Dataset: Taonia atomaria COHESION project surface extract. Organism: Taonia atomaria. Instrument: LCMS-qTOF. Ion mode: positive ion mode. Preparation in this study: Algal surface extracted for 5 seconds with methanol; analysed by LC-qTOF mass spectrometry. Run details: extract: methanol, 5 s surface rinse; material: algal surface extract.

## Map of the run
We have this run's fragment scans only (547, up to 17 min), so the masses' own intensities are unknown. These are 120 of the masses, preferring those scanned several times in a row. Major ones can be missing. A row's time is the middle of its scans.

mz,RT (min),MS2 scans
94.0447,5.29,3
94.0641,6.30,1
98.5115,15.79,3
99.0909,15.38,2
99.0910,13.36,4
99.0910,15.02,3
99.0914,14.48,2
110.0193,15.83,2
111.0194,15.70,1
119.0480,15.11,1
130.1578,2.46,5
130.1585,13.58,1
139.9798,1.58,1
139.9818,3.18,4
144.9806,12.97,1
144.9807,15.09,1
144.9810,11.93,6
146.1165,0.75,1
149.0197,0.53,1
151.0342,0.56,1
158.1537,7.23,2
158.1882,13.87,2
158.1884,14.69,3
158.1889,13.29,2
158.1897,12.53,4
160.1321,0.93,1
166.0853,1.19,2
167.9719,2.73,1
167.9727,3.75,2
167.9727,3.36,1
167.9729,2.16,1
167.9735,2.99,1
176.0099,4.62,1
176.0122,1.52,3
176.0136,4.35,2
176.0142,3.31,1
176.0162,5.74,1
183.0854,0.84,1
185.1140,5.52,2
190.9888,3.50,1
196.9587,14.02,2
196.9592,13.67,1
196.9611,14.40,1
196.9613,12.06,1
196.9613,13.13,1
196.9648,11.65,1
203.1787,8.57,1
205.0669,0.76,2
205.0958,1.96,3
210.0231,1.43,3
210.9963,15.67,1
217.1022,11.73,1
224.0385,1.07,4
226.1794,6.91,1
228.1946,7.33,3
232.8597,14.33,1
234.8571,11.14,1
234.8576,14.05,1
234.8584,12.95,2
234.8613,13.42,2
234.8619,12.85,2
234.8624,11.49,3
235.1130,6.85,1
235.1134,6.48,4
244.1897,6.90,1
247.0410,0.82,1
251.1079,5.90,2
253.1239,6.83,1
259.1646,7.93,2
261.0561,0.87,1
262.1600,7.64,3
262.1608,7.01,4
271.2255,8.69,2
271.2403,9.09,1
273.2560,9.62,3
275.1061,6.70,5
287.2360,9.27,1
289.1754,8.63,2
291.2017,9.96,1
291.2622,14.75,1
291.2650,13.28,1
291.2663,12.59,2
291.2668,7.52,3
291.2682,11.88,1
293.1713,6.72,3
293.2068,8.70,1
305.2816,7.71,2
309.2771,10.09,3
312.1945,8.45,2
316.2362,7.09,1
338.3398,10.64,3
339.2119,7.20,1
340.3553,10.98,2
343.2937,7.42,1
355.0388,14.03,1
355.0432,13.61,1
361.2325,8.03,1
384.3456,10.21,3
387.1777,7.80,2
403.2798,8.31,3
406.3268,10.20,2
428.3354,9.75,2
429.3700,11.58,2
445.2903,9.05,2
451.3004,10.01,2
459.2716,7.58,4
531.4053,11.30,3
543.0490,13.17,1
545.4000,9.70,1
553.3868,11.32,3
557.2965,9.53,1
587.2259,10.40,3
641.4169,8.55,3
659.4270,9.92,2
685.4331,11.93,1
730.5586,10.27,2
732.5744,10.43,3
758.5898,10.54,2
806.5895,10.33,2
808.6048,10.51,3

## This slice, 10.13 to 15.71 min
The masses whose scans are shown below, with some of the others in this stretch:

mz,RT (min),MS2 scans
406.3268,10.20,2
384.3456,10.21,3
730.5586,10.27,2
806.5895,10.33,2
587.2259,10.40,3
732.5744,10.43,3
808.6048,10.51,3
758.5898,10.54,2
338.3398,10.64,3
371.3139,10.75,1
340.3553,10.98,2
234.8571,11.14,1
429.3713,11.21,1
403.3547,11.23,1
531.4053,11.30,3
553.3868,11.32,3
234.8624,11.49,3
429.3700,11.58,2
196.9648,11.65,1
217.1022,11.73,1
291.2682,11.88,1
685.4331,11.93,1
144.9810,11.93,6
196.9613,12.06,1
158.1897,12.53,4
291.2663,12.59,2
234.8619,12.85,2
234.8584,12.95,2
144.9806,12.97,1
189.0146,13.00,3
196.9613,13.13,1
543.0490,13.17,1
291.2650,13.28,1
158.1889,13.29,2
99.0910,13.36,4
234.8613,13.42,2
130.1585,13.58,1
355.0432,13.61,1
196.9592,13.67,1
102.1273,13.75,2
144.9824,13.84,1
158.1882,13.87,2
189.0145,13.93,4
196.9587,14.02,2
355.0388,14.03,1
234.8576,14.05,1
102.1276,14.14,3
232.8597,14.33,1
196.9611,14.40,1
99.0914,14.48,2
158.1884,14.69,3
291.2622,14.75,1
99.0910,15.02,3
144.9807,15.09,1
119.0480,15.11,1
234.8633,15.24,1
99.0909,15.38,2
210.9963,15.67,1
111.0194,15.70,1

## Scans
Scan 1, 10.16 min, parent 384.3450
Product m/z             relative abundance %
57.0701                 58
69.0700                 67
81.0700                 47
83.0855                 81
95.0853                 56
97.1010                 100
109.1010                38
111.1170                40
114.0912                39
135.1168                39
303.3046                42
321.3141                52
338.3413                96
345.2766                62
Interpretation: Ion C23H46NO3+, likely [M+H]+ of C23H45NO3; structure open. Confidence 0.96.
Peaks:
- 57.0701 C4H9+
- 69.0700 C5H9+
- 81.0700 C6H9+
- 83.0855 C6H11+
- 95.0853 C7H11+
- 97.1010 C7H13+
- 109.1010 C8H13+
- 111.1170 C8H15+
- 114.0912 C6H12NO+
- 135.1168 C10H15+
- 303.3046 C22H39+
- 321.3141 C22H41O+ loss of CH5NO2
- 338.3413 C22H44NO+ loss of CH2O2

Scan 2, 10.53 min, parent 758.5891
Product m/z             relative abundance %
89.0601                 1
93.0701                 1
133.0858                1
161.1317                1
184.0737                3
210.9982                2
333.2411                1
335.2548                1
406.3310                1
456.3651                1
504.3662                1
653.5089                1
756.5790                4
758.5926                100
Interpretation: By mass alone: 161.1317 C12H17+, 93.0701 C7H9+, 89.0601 C4H9O2+. Commonly read as 89.0601 (polyethylene glycol unit), though other structures fit.

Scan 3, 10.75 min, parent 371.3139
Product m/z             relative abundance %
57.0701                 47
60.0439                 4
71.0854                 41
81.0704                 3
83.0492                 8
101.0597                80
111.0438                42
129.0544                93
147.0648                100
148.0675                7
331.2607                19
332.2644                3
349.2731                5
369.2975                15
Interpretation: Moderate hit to Di(2-ethylhexyl) adipate, CCCCC(CC)COC(=O)CCCCC(=O)OCC(CC)CCCC; C22H42O4 as [M+H]+. The formula is firmer than the structure.
Peaks:
- 57.0701 C4H9+
- 71.0854 C5H11+
- 83.0492 C5H7O+
- 101.0597 C5H9O2+
- 111.0438 C6H7O2+
- 129.0544 C6H9O3+
- 147.0648 C6H11O4+

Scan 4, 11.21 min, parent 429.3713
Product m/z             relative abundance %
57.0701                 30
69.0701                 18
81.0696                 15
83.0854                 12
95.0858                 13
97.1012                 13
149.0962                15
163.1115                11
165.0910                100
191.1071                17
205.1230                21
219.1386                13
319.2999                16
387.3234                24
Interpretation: Tentative composition C29H49O2+. Confidence 0.62.
Peaks:
- 57.0701 C4H9+
- 69.0701 C5H9+
- 81.0696 C6H9+
- 83.0854 C6H11+
- 95.0858 C7H11+
- 97.1012 C7H13+
- 149.0962 C10H13O+
- 163.1115 C11H15O+
- 165.0910 C10H13O2+
- 191.1071 C12H15O2+
- 205.1230 C13H17O2+
- 219.1386 C14H19O2+
- 319.2999 C22H39O+

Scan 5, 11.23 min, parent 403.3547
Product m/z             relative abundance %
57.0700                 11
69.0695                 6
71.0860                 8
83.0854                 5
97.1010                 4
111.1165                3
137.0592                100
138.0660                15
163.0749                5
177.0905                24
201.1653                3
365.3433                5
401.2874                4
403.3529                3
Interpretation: Formula candidates: C27H47O2+, score 0.74. Assuming C27H47O2+: assigned product ions: 365.3433 C24H45O2+, 177.0905 C11H13O2+, 163.0749 C10H11O2+, 137.0592 C8H9O2+, 97.1010 C7H13+, 83.0854 C6H11+, 71.0860 C5H11+, 69.0695 C5H9+, 57.0700 C4H9+.

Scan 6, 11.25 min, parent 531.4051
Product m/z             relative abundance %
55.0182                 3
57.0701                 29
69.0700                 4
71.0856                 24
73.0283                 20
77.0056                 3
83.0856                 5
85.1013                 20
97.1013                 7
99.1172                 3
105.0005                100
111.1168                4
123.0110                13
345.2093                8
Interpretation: [M+H]+ of C30H58O5S; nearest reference CCCCCCCCCCCCOC(=O)CCSCCC(=O)OCCCCCCC(O)CCCCC, or a close isomer. Chain, branch and double-bond positions are not determined.
Peaks:
- 71.0856 C5H11+
- 73.0283 C3H5O2+
- 77.0056 C2H5OS+
- 83.0856 C6H11+
- 85.1013 C6H13+
- 97.1013 C7H13+
- 99.1172 C7H15+
- 105.0005 C3H5O2S+
- 111.1168 C8H15+
- 123.0110 C3H7O3S+
- 345.2093 C18H33O4S+

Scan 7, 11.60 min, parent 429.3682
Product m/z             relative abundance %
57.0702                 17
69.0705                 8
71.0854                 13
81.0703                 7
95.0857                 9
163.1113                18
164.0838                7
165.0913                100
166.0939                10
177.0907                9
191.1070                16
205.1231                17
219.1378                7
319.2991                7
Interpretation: Composition C29H49O2+; not identified further. Confidence 0.99.
Peaks:
- 57.0702 C4H9+
- 69.0705 C5H9+
- 71.0854 C5H11+
- 81.0703 C6H9+
- 95.0857 C7H11+
- 163.1113 C11H15O+
- 165.0913 C10H13O2+
- 177.0907 C11H13O2+
- 191.1070 C12H15O2+
- 205.1231 C13H17O2+
- 219.1378 C14H19O2+
- 319.2991 C22H39O+
Chance of each structure:
- Cc1c(C)c2c(c(C)c1O)C=CC(C)(CCCC(C)CCCC(C)CCCC(C)C)O2 as [M+H]+ (0.12)
- Tocopherylquinone, CC1=C(C)C(=O)C(CCC(C)(O)CCCC(C)CCCC(C)CCCC(C)C)=C(C)C1=O as [M+H-H2O]+ (0.09)
- Cc1c(C)c2c(c(C)c1O)CCC(C)(CCCC(C)CCCC(C)CCCC(C)(C)O)O2 as [M+H-H2O]+ (0.04)
- 13-hydroxy-alpha-tocopherol, Cc1c(C)c2c(c(C)c1O)CCC(C)(CCCC(C)CCCC(C)CCCC(C)CO)O2 as [M+H-H2O]+ (0.03)
- not listed (0.72)

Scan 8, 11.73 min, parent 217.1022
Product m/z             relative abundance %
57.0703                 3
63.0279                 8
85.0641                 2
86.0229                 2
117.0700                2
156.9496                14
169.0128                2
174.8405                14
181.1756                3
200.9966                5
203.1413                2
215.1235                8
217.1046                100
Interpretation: By mass alone: 57.0703 C4H9+.

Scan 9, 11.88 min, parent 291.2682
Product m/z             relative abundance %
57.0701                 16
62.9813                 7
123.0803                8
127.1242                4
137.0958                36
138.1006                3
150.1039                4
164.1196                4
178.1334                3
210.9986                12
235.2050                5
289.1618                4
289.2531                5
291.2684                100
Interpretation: By mass alone: 57.0701 C4H9+.

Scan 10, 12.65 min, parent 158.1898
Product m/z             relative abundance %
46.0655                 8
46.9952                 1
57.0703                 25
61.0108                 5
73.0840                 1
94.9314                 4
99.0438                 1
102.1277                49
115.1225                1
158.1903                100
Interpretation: Ion C10H24N+, likely [M+H]+ of C10H23N; structure open. Confidence 0.90.
Peaks:
- 46.0655 C2H8N+
- 57.0703 C4H9+
- 102.1277 C6H16N+ loss of C4H8
- 158.1903 C10H24N+ (precursor)
Chance of each structure for C10H23N [M+H]+:
- N-butyl-N-ethylbutan-1-amine, CCCCN(CC)CCCC (0.06)
- N,N-dipropylbutan-1-amine, CCCCN(CCC)CCC (0.04)
- not listed (0.90)

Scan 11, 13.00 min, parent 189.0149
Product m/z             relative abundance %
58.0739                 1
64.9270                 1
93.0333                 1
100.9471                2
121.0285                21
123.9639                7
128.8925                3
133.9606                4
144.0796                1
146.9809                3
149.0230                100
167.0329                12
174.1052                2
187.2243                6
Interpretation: Ion C8H6NaO4+, likely [M+Na]+ of C8H6O4; structure open. Confidence 0.98.
Peaks:
- 121.0285 C7H5O2+ loss of CHNaO2
- 149.0230 C8H5O3+ loss of HNaO
Chance of each structure for C8H6O4 [M+Na]+:
- Terephthalic acid, O=C(O)c1ccc(C(=O)O)cc1 (0.38)
- Piperonylic Acid, O=C(O)c1ccc2c(c1)OCO2 (0.03)
- 3-(5-formylfuran-2-yl)prop-2-enoic acid, O=Cc1ccc(C=CC(=O)O)o1 (0.03)
- not listed (0.56)

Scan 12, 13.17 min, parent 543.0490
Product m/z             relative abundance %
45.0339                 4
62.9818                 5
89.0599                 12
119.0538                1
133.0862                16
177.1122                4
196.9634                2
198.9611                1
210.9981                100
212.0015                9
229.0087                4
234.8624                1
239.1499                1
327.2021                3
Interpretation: By mass alone: 133.0862 C6H13O3+, 89.0599 C4H9O2+. Commonly read as 133.0862 (polyethylene glycol unit), though other structures fit.

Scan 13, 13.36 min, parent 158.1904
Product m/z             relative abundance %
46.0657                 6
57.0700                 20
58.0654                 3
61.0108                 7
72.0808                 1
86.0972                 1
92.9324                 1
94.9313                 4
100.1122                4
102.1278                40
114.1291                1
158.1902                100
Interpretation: Ion C10H24N+, likely [M+H]+ of C10H23N; structure open. Confidence 0.90.
Peaks:
- 46.0657 C2H8N+
- 57.0700 C4H9+
- 58.0654 C3H8N+
- 100.1122 C6H14N+ loss of C4H10
- 102.1278 C6H16N+ loss of C4H8
- 158.1902 C10H24N+ (precursor)
Chance of each structure for C10H23N [M+H]+:
- N-butyl-N-ethylbutan-1-amine, CCCCN(CC)CCCC (0.06)
- N,N-dipropylbutan-1-amine, CCCCN(CCC)CCC (0.04)
- not listed (0.90)

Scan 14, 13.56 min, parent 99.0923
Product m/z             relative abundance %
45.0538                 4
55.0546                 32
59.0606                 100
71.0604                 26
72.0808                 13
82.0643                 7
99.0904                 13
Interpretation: Ion C5H11N2+, likely [M+H]+ of C5H10N2; structure open. Confidence 0.87.
Peaks:
- 55.0546 C4H7+ loss of CH4N2
- 59.0606 C2H7N2+ loss of C3H4
- 71.0604 C3H7N2+ loss of C2H4
- 72.0808 C4H10N+ loss of HCN
- 82.0643 C5H8N+ loss of NH3

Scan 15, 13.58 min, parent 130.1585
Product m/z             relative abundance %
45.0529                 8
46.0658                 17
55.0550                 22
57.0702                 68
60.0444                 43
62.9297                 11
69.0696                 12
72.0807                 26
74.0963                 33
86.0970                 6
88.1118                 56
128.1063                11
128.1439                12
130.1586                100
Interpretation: Composition C8H20N+; not identified further. Confidence 0.98.
Peaks:
- 46.0658 C2H8N+ loss of C6H12
- 55.0550 C4H7+
- 57.0702 C4H9+ loss of C4H11N
- 69.0696 C5H9+
- 72.0807 C4H10N+ loss of C4H10
- 74.0963 C4H12N+ loss of C4H8
- 86.0970 C5H12N+ loss of C3H8
- 88.1118 C5H14N+ loss of C3H6
- 130.1586 C8H20N+ (precursor)

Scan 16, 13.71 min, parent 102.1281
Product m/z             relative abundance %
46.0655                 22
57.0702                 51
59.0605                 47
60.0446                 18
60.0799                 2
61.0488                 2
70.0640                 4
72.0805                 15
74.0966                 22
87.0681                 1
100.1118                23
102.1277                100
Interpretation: Ion C6H16N+, likely [M+H]+ of C6H15N; structure open. Confidence 0.91.
Peaks:
- 46.0655 C2H8N+ loss of C4H8
- 57.0702 C4H9+ loss of C2H7N
- 60.0799 C3H10N+ loss of C3H6
- 72.0805 C4H10N+ loss of C2H6
- 74.0966 C4H12N+ loss of C2H4
- 102.1277 C6H16N+ (precursor)
Chance of each structure for C6H15N [M+H]+:
- N,N-dimethylbutylamine, CCCCN(C)C (0.39)
- Triethylamine, CCN(CC)CC (0.24)
- not listed (0.37)

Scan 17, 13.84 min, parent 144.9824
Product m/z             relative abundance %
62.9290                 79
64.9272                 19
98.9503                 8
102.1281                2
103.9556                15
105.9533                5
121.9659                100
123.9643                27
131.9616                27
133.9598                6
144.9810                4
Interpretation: Likely inorganic or metal-containing ion. Confidence 0.80.

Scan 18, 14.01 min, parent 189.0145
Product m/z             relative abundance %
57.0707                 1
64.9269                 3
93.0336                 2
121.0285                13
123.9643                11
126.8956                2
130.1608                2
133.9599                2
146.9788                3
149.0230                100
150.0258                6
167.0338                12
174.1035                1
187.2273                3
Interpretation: Ion C8H6NaO4+, likely [M+Na]+ of C8H6O4; structure open. Confidence 0.98.
Peaks:
- 121.0285 C7H5O2+ loss of CHNaO2
- 149.0230 C8H5O3+ loss of HNaO
Chance of each structure for C8H6O4 [M+Na]+:
- Terephthalic acid, O=C(O)c1ccc(C(=O)O)cc1 (0.38)
- Piperonylic Acid, O=C(O)c1ccc2c(c1)OCO2 (0.03)
- 3-(5-formylfuran-2-yl)prop-2-enoic acid, O=Cc1ccc(C=CC(=O)O)o1 (0.03)
- not listed (0.56)

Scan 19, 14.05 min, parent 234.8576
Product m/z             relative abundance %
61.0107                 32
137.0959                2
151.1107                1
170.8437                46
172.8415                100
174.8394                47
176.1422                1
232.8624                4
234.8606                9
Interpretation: Likely inorganic or metal-containing ion. Confidence 0.80.

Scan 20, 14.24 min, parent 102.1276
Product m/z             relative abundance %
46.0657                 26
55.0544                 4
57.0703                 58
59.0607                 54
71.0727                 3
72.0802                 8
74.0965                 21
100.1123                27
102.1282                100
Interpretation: Ion C6H16N+, likely [M+H]+ of C6H15N; structure open. Confidence 0.99.
Peaks:
- 46.0657 C2H8N+ loss of C4H8
- 55.0544 C4H7+
- 57.0703 C4H9+ loss of C2H7N
- 72.0802 C4H10N+ loss of C2H6
- 74.0965 C4H12N+ loss of C2H4
- 102.1282 C6H16N+ (precursor)
Chance of each structure for C6H15N [M+H]+:
- N,N-dimethylbutylamine, CCCCN(C)C (0.09)
- hexylamine, CCCCCCN (0.05)
- not listed (0.86)

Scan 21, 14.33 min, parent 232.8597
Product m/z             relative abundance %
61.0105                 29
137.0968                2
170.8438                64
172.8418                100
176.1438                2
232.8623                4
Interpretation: Likely inorganic or metal-containing ion. Confidence 0.80.

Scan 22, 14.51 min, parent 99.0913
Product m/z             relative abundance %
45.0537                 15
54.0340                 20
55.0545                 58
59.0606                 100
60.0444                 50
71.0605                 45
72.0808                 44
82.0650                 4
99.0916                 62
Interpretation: Ion C5H11N2+, likely [M+H]+ of C5H10N2; structure open. Confidence 0.92.
Peaks:
- 54.0340 C3H4N+ loss of C2H7N
- 55.0545 C4H7+ loss of CH4N2
- 59.0606 C2H7N2+ loss of C3H4
- 71.0605 C3H7N2+ loss of C2H4
- 72.0808 C4H10N+ loss of HCN
- 82.0650 C5H8N+ loss of NH3
- 99.0916 C5H11N2+ (precursor)

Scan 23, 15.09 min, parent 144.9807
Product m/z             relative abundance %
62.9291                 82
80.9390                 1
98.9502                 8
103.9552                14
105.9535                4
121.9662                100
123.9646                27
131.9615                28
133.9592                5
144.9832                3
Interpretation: Likely inorganic or metal-containing ion. Confidence 0.80.

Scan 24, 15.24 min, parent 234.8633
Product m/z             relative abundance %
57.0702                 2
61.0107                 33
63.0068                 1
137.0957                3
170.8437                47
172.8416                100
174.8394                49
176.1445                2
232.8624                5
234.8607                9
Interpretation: Likely inorganic or metal-containing ion. Confidence 0.80.

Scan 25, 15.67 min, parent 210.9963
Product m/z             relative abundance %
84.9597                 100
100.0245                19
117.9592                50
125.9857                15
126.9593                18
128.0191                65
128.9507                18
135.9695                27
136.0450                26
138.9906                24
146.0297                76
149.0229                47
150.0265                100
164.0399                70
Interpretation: Unassigned.

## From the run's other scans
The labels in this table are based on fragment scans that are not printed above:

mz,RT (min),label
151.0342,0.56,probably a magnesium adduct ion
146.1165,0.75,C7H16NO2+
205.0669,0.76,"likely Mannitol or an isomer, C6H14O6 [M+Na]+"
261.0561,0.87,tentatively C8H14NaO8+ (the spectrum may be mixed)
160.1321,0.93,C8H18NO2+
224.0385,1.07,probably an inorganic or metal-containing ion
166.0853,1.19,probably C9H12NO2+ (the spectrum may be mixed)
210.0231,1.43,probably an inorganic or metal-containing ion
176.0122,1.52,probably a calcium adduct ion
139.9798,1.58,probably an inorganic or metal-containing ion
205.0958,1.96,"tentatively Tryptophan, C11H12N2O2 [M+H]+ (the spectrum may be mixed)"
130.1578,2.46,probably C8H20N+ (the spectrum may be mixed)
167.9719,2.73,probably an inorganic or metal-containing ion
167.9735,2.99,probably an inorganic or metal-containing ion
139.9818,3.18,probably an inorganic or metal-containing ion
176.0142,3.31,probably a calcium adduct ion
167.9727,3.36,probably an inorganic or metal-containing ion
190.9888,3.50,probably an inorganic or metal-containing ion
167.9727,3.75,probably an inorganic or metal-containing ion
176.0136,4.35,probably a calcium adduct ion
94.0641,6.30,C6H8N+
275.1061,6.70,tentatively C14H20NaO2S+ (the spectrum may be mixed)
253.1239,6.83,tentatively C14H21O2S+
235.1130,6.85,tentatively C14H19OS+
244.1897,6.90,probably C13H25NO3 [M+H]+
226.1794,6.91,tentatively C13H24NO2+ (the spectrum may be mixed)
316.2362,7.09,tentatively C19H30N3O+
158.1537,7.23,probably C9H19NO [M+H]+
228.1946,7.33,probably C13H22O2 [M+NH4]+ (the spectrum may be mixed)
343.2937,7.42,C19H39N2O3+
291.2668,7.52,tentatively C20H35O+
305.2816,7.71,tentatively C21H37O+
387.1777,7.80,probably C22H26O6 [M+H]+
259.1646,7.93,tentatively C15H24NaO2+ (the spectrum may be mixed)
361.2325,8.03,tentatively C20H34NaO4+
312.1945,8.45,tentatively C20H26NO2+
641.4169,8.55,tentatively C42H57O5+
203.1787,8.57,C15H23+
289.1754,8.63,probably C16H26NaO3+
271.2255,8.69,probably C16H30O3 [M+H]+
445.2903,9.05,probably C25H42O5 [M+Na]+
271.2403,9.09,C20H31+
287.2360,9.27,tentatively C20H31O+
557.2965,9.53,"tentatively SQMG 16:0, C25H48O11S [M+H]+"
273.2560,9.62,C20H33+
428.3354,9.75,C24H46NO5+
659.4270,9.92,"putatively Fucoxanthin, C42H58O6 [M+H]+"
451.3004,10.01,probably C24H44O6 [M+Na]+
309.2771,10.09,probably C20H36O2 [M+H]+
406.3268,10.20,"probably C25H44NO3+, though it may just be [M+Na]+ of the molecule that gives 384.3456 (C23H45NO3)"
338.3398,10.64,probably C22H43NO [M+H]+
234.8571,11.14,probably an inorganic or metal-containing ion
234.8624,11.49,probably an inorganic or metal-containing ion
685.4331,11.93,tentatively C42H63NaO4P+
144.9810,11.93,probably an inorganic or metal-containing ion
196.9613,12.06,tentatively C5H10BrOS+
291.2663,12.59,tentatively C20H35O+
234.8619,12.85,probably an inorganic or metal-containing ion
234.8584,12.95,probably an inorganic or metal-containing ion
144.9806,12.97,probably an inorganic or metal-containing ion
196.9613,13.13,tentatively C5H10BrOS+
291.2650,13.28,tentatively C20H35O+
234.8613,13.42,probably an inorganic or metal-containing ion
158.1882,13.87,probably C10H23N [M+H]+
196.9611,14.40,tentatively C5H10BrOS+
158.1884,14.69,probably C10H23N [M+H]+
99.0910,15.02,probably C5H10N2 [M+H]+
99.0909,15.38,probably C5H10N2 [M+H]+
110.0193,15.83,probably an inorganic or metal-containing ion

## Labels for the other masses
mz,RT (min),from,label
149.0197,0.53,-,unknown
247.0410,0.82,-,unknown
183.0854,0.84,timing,probably [M+H]+ of the molecule that gives 205.0669 (likely Mannitol or an isomer)
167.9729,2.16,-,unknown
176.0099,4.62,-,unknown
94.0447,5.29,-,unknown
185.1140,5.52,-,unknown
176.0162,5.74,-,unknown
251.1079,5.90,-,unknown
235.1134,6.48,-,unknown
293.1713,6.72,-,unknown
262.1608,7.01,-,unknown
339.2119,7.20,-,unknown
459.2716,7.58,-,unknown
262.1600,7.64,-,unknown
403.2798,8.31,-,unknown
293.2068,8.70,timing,probably [M+Na]+ of the molecule that gives 271.2255 (C16H30O3)
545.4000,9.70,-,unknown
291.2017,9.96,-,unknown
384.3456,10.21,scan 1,probably C23H45NO3 [M+H]+
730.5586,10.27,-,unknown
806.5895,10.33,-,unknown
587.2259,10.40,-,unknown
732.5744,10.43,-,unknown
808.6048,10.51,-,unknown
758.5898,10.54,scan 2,unknown
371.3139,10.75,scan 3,"tentatively Di(2-ethylhexyl) adipate or an isomer, C22H42O4 [M+H]+, usually a lab contaminant"
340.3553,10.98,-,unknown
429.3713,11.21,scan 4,tentatively C29H49O2+
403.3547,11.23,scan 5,unknown
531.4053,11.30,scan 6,"tentatively CCCCCCCCCCCCOC(=O)CCSCCC(=O)OCCCCCCC(O)CCCCC or an isomer, C30H58O5S [M+H]+, usually a lab contaminant"
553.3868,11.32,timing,"probably [M+Na]+ of the molecule that gives 531.4053 (tentatively CCCCCCCCCCCCOC(=O)CCSCCC(=O)OCCCCCCC(O)CCCCC or an isomer), usually a lab contaminant"
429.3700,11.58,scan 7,C29H49O2+
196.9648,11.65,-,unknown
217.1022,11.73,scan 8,unknown
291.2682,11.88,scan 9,unknown
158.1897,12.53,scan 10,probably C10H23N [M+H]+
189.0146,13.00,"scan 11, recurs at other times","probably C8H6O4 [M+Na]+ (perhaps background, or a peak's tail)"
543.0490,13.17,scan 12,unknown
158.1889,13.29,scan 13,probably C10H23N [M+H]+
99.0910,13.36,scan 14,probably C5H10N2 [M+H]+
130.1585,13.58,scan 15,C8H20N+
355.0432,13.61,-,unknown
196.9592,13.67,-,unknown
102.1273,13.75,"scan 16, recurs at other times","probably C6H15N [M+H]+ (perhaps background, or a peak's tail)"
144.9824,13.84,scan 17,probably an inorganic or metal-containing ion
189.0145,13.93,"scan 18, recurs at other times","probably C8H6O4 [M+Na]+ (perhaps background, or a peak's tail)"
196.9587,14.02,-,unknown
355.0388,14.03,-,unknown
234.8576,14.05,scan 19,probably an inorganic or metal-containing ion
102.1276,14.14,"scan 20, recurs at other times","probably C6H15N [M+H]+ (perhaps background, or a peak's tail)"
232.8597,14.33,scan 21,probably an inorganic or metal-containing ion
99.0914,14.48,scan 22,probably C5H10N2 [M+H]+
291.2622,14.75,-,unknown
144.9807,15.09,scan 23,probably an inorganic or metal-containing ion
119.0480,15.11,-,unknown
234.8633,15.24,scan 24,probably an inorganic or metal-containing ion
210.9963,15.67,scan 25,unknown
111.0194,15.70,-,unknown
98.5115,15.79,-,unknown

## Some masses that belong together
- At 0.76 min, 2 masses probably come from one molecule, likely Mannitol or an isomer (C6H14O6): 205.0669 [M+Na]+ and 183.0854 [M+H]+.
- At 8.69 min, 2 masses probably come from one molecule, C16H30O3: 271.2255 [M+H]+ and 293.2068 [M+Na]+.
- At 11.30 min, 2 masses probably come from one molecule, tentatively CCCCCCCCCCCCOC(=O)CCSCCC(=O)OCCCCCCC(O)CCCCC or an isomer (C30H58O5S), usually a lab contaminant: 531.4053 [M+H]+ and 553.3868 [M+Na]+.